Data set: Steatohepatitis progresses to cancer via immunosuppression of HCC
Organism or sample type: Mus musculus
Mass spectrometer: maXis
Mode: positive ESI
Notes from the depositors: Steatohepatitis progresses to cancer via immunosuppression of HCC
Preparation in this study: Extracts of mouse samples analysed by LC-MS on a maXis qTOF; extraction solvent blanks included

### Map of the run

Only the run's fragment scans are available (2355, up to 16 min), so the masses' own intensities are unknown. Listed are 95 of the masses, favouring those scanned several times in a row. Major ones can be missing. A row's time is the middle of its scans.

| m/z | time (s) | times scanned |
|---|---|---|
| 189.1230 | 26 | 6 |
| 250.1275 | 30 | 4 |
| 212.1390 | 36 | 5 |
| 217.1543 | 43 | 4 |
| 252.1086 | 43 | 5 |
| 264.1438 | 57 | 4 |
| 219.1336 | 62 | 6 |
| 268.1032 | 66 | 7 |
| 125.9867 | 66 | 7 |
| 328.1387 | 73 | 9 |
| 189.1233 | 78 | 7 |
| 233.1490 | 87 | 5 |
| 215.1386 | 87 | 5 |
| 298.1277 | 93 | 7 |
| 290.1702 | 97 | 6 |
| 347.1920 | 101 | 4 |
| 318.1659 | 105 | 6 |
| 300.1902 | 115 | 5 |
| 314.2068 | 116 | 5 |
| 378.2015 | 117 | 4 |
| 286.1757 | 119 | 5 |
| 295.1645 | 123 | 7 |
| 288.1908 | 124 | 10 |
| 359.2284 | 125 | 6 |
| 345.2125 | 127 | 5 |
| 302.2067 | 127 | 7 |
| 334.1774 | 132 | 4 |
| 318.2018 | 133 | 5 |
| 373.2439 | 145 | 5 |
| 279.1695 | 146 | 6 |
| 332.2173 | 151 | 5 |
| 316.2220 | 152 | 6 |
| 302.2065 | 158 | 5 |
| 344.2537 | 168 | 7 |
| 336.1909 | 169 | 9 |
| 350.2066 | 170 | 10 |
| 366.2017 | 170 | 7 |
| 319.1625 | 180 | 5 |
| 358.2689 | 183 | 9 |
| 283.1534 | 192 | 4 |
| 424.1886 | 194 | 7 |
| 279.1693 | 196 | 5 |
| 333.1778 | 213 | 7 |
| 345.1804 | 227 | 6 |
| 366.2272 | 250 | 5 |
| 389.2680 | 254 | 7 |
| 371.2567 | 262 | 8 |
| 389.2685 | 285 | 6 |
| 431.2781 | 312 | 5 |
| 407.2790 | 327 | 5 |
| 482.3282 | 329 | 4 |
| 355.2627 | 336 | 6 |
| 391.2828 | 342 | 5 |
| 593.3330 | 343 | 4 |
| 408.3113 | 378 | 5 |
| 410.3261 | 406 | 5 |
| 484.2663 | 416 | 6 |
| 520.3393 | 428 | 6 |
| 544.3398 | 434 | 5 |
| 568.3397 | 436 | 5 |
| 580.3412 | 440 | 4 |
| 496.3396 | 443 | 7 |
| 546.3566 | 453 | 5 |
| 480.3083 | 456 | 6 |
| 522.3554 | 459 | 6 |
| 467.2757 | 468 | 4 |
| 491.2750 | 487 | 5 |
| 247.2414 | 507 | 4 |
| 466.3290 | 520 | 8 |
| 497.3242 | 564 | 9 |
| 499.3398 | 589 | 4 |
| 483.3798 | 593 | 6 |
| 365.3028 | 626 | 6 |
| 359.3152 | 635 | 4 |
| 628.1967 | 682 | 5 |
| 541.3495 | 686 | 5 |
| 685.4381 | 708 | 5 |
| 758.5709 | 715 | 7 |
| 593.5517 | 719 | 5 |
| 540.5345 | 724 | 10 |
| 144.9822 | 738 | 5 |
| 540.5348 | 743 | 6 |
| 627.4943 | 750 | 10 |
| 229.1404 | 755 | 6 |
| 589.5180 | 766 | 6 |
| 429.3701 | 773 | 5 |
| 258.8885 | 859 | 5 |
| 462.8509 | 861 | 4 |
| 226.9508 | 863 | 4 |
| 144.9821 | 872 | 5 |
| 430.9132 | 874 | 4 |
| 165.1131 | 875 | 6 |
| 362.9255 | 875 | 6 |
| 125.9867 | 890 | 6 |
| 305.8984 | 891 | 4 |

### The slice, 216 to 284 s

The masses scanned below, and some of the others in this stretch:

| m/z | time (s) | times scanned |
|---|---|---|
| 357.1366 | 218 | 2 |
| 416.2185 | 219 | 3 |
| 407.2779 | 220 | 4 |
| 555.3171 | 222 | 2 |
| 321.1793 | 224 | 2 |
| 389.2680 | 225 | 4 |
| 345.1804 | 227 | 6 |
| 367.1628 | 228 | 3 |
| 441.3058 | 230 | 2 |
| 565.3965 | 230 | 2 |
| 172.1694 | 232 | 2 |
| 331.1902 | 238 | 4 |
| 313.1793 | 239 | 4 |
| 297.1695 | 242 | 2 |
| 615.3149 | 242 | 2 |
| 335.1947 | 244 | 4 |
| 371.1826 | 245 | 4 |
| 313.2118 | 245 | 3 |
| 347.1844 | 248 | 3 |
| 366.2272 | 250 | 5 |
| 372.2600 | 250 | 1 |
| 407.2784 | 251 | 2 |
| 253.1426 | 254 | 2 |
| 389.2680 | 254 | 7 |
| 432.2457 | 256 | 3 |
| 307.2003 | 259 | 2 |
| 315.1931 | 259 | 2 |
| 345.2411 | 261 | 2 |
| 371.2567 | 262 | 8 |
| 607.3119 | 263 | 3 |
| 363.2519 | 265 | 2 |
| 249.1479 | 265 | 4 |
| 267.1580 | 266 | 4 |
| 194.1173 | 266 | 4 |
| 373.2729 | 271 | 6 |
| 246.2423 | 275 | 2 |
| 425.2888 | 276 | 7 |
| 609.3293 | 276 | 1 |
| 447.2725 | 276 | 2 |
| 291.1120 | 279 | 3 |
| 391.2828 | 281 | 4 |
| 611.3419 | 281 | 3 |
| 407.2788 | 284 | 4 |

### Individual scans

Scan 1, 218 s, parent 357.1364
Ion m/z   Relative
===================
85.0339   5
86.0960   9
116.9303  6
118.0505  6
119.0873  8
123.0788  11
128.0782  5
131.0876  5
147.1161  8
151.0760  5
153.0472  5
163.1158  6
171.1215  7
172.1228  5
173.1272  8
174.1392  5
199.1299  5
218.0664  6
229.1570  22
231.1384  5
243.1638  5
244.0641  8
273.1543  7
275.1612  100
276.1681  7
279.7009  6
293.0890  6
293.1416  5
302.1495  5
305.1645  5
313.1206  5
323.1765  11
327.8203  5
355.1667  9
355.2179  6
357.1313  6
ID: By mass alone: 118.0505 C4H8NO3+, 86.0960 C5H12N+.

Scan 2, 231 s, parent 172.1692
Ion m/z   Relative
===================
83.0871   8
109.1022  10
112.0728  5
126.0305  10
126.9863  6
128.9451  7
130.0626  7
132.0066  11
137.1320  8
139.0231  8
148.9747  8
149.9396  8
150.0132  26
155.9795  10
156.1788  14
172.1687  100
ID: Best ion formula, uncertain: C10H22NO+.

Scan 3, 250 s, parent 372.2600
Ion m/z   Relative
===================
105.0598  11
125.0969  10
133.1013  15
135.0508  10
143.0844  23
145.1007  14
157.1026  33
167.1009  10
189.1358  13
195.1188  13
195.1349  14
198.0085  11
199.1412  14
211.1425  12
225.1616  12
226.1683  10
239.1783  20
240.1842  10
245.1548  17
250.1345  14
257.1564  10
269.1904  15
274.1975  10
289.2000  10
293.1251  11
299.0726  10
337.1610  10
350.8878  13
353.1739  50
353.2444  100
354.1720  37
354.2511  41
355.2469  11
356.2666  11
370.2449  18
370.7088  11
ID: Best ion formula, uncertain: C24H35O3+. The selected precursor is its M+1 isotope peak.

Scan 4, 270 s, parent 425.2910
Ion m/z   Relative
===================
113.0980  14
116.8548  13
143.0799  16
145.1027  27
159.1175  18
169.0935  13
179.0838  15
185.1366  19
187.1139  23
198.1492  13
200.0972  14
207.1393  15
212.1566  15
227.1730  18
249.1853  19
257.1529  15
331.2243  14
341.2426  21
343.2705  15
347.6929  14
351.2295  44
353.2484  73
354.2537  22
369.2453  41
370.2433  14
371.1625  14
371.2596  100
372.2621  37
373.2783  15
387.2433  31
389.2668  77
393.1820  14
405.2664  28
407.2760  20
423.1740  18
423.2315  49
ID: Composition C24H41O6+; not identified further. This scan alone may not settle the call.

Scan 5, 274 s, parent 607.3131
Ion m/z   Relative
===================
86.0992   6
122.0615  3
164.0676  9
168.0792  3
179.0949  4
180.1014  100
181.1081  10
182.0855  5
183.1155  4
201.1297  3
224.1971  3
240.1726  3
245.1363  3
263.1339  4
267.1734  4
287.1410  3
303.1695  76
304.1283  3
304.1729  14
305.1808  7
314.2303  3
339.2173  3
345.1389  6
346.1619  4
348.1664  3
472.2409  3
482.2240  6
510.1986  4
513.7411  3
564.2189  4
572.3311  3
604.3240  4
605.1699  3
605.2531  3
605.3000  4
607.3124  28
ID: Ion C33H43N4O7+, likely [M+H]+ of C33H42N4O7; structure open.
Peak assignments: 164.0676 C4H10N3O4+ | 303.1695 C17H23N2O3+ | 607.3124 precursor

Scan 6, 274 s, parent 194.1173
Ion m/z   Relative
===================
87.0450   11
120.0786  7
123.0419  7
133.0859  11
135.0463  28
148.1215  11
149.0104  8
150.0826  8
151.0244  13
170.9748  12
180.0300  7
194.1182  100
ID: Composition C11H16NO2+; not identified further. This scan alone may not settle the call.

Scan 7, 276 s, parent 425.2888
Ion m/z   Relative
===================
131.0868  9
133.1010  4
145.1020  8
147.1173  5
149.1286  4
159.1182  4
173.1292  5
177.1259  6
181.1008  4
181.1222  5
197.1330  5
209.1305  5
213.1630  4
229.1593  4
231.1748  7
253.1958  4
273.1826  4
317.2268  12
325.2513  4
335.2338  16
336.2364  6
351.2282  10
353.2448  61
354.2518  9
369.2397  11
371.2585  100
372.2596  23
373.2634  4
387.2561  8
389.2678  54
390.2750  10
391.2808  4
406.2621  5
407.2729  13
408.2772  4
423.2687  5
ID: Ion C24H41O6+, likely [M+H]+ of C24H40O6; structure open. This scan alone may not settle the call.
Peak assignments: 131.0868 C10H11+ | 145.1020 C11H13+ | 147.1173 C11H15+ | 181.1008 C14H13+ | 181.1222 C11H17O2+ | 197.1330 C15H17+ | 231.1748 C16H23O+ | 371.2585 C24H35O3+ loss of 3 H2O | 389.2678 C24H37O4+ loss of 2 H2O
Chance of each structure for C24H40O6 [M+H]+: CC(CCC(=O)O)C1CCC2C3C(O)C(O)C4CC(O)CCC4(C)C3CC(O)C12C (0.11) | CC(CCC(=O)O)C1CCC2C3C(O)CC4(O)CC(O)CCC4(C)C3CC(O)C12C (0.06) | CC(CCC(=O)O)C1CCC2C3C(O)C(O)C4CCC(O)CC4(C)C3CC(O)C12C (0.05) | CC(CCC(=O)O)C1CCC2C3C(O)C(O)C4CC(O)C(O)CC4(C)C3CCC12C (0.05) | none of these (0.73)

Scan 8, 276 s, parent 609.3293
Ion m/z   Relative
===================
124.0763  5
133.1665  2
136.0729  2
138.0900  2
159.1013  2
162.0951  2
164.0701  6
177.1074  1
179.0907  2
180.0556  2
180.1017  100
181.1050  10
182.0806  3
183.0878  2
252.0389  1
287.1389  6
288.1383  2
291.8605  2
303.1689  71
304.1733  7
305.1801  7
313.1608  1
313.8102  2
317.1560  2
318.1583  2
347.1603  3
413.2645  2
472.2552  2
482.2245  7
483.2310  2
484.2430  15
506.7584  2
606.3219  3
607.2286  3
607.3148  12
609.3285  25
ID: Ion C33H45N4O7+, likely [M+H]+ of C33H44N4O7; structure open. Likely class: Tetrapyrroles and derivatives.
Peak assignments: 124.0763 C7H10NO+ | 180.1017 C10H14NO2+ | 287.1389 C16H19N2O3+ | 484.2430 C26H34N3O6+ | 609.3285 precursor

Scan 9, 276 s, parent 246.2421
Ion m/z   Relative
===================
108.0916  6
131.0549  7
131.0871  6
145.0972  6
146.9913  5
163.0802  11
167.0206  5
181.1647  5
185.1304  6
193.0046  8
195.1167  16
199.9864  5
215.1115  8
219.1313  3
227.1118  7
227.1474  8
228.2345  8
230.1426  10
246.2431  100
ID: Best ion formula, uncertain: C14H32NO2+. This scan alone may not settle the call.

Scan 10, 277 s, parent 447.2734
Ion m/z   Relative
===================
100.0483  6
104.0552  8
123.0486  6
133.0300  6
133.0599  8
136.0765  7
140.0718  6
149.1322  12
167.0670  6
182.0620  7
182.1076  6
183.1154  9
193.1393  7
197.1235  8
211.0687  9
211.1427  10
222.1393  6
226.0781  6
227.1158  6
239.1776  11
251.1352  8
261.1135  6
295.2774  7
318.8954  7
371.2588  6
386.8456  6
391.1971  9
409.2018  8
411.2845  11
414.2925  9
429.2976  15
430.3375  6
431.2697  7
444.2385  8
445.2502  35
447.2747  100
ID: Comes out with scan 7, and together they fit one molecule, C24H40O6, as [M+H]+ there and [M+Na]+ here. That would make the ion C24H40NaO6+.

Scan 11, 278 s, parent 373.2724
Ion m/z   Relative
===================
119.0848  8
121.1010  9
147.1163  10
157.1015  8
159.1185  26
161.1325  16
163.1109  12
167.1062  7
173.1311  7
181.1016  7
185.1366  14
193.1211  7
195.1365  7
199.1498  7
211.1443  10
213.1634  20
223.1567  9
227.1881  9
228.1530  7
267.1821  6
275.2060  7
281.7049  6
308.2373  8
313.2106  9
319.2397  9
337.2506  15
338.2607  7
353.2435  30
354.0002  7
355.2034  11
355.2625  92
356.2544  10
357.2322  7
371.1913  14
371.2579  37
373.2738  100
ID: Best ion formula, uncertain: C24H37O3+.

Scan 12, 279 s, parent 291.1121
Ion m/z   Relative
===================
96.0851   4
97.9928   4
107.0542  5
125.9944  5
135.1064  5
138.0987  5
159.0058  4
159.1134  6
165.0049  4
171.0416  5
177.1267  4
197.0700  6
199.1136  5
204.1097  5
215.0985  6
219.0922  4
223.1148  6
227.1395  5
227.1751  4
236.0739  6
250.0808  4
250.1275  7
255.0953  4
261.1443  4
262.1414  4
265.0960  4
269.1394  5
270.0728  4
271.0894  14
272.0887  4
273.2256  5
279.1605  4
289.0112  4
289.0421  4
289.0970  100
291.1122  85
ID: Best ion formula, uncertain: C18H15N2O2+.

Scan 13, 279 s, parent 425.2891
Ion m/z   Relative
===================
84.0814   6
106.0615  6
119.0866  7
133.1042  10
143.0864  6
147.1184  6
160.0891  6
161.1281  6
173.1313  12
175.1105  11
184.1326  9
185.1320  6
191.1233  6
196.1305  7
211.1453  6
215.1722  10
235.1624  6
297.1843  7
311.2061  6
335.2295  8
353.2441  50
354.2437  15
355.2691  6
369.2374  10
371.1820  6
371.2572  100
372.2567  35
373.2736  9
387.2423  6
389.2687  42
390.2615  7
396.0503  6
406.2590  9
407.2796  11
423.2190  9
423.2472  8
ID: Ion C24H41O6+, likely [M+H]+ of C24H40O6; structure open. Likely class: Steroids and steroid derivatives.
Peak assignments: 119.0866 C9H11+ | 143.0864 C11H11+ | 185.1320 C14H17+ | 371.2572 C24H35O3+ loss of 3 H2O | 389.2687 C24H37O4+ loss of 2 H2O | 407.2796 C24H39O5+ loss of H2O
Chance of each structure for C24H40O6 [M+H]+: CC(CCC(=O)O)C1CCC2C3C(O)C(O)C4CC(O)CCC4(C)C3CC(O)C12C (0.10) | CC(CCC(=O)O)C1CCC2C3C(O)C(O)C4CC(O)C(O)CC4(C)C3CCC12C (0.05) | none of these (0.85)

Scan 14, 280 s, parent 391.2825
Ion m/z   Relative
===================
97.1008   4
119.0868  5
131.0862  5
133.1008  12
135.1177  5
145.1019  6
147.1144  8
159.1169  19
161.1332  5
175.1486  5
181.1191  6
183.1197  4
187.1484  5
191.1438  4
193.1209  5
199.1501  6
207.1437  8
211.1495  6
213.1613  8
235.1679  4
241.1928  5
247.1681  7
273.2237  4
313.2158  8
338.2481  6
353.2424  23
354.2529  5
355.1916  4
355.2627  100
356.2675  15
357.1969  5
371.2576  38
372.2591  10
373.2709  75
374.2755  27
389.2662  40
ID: Composition C24H39O4+; not identified further. This scan alone may not settle the call.

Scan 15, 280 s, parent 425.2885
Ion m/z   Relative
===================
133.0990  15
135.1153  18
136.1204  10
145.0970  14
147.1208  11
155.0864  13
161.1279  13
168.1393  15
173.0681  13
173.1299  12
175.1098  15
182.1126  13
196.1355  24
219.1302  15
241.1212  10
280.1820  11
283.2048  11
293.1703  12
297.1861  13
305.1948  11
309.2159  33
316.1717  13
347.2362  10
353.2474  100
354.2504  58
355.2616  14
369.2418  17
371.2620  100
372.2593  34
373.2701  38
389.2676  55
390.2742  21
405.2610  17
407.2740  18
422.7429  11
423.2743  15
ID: Composition C24H41O6+; not identified further.

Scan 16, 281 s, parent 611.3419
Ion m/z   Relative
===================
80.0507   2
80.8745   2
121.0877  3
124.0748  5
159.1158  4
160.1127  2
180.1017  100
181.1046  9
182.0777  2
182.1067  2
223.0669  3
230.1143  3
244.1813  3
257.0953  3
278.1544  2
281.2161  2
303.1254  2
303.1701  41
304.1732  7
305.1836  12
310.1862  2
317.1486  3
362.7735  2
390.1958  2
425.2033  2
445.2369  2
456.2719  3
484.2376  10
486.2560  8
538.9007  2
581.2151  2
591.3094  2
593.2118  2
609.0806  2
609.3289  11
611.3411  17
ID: Ion C33H47N4O7+, likely [M+H]+ of C33H46N4O7; structure open.
Peak assignments: 180.1017 C10H14NO2+ | 303.1701 C17H23N2O3+ | 305.1836 C12H25N4O5+ | 611.3411 precursor

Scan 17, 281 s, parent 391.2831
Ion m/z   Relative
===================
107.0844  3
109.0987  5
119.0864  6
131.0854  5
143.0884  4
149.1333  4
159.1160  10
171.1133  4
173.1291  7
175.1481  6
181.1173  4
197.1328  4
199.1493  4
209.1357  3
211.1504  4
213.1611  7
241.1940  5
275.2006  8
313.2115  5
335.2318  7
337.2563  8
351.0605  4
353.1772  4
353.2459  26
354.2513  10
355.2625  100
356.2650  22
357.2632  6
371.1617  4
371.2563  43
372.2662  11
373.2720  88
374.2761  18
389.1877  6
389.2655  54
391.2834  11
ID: Composition C24H39O4+; not identified further. This scan alone may not settle the call.

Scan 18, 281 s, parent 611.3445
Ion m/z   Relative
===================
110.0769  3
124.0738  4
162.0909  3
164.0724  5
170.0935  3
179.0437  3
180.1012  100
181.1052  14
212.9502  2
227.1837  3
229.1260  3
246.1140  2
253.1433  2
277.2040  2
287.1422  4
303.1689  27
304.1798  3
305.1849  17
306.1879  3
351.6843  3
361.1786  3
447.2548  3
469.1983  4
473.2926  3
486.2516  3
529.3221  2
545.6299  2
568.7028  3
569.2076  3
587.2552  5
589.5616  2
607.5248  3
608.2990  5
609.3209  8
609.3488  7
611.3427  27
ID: Ion C33H47N4O7+, likely [M+H]+ of C33H46N4O7; structure open.
Peak assignments: 180.1012 C8H12N4O+• | 611.3427 precursor

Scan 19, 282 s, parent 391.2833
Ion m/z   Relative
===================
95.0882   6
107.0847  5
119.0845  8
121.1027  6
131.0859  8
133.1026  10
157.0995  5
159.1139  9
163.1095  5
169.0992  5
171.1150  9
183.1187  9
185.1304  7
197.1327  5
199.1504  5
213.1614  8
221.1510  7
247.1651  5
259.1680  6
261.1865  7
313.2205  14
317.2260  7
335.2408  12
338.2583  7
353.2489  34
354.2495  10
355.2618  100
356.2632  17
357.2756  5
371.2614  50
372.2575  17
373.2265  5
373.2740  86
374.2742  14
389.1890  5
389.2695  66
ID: Composition C24H39O4+; not identified further. This scan alone may not settle the call.

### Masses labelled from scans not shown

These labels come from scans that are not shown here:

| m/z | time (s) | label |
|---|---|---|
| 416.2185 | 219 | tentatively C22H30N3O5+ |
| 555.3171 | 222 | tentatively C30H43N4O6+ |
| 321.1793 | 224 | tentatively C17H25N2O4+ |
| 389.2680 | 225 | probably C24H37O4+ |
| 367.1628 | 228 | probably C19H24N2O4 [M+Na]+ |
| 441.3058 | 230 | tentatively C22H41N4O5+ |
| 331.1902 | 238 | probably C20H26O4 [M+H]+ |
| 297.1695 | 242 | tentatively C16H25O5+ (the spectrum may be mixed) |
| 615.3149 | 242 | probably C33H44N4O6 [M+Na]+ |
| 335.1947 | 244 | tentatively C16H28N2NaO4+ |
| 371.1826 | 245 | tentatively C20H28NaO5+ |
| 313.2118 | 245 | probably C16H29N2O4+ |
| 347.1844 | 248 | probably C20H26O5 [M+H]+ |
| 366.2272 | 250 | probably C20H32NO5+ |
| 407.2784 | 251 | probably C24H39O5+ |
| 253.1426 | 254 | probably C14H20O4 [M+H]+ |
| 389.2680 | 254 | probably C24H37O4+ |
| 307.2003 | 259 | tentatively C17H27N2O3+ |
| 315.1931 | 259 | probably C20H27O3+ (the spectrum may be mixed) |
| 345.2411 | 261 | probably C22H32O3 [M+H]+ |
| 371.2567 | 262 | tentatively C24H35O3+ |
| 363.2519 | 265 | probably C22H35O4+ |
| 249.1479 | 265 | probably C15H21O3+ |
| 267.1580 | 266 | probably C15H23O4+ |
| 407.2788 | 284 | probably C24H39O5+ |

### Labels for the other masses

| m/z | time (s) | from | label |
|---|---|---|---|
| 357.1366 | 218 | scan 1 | unassigned |
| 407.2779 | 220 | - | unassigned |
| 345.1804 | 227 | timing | probably [M+H]+ of the molecule that gives 367.1628 (C19H24N2O4) |
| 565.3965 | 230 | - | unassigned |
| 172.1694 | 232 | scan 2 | tentatively C10H22NO+ |
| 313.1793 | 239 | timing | probably [M+H-H2O]+ of the molecule that gives 331.1902 (C20H26O4) |
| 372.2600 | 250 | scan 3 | perhaps an isotope peak of C24H35O3+ |
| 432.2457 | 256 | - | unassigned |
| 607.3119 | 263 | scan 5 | probably C33H42N4O7 [M+H]+ |
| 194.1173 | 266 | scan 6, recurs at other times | probably C11H16NO2+ (perhaps background, or a peak's tail) |
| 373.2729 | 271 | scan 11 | tentatively C24H37O3+ |
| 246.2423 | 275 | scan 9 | tentatively C14H32NO2+ |
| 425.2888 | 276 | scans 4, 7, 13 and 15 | probably C24H40O6 [M+H]+ |
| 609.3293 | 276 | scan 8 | probably C33H44N4O7 [M+H]+ |
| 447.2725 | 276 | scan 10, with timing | probably [M+Na]+ of the molecule that gives 425.2888 (C24H40O6) |
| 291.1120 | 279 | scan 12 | tentatively C18H15N2O2+ |
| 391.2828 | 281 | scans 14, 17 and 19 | probably C24H39O4+ |
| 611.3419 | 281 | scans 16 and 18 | probably C33H46N4O7 [M+H]+ |

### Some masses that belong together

- At 228 s, 2 masses probably come from one molecule, C19H24N2O4: 367.1628 [M+Na]+ and 345.1804 [M+H]+.
- At 238 s, 2 masses probably come from one molecule, C20H26O4: 331.1902 [M+H]+ and 313.1793 [M+H-H2O]+.
- At 276 s, 2 masses probably come from one molecule, C24H40O6: 425.2888 [M+H]+ and 447.2725 [M+Na]+.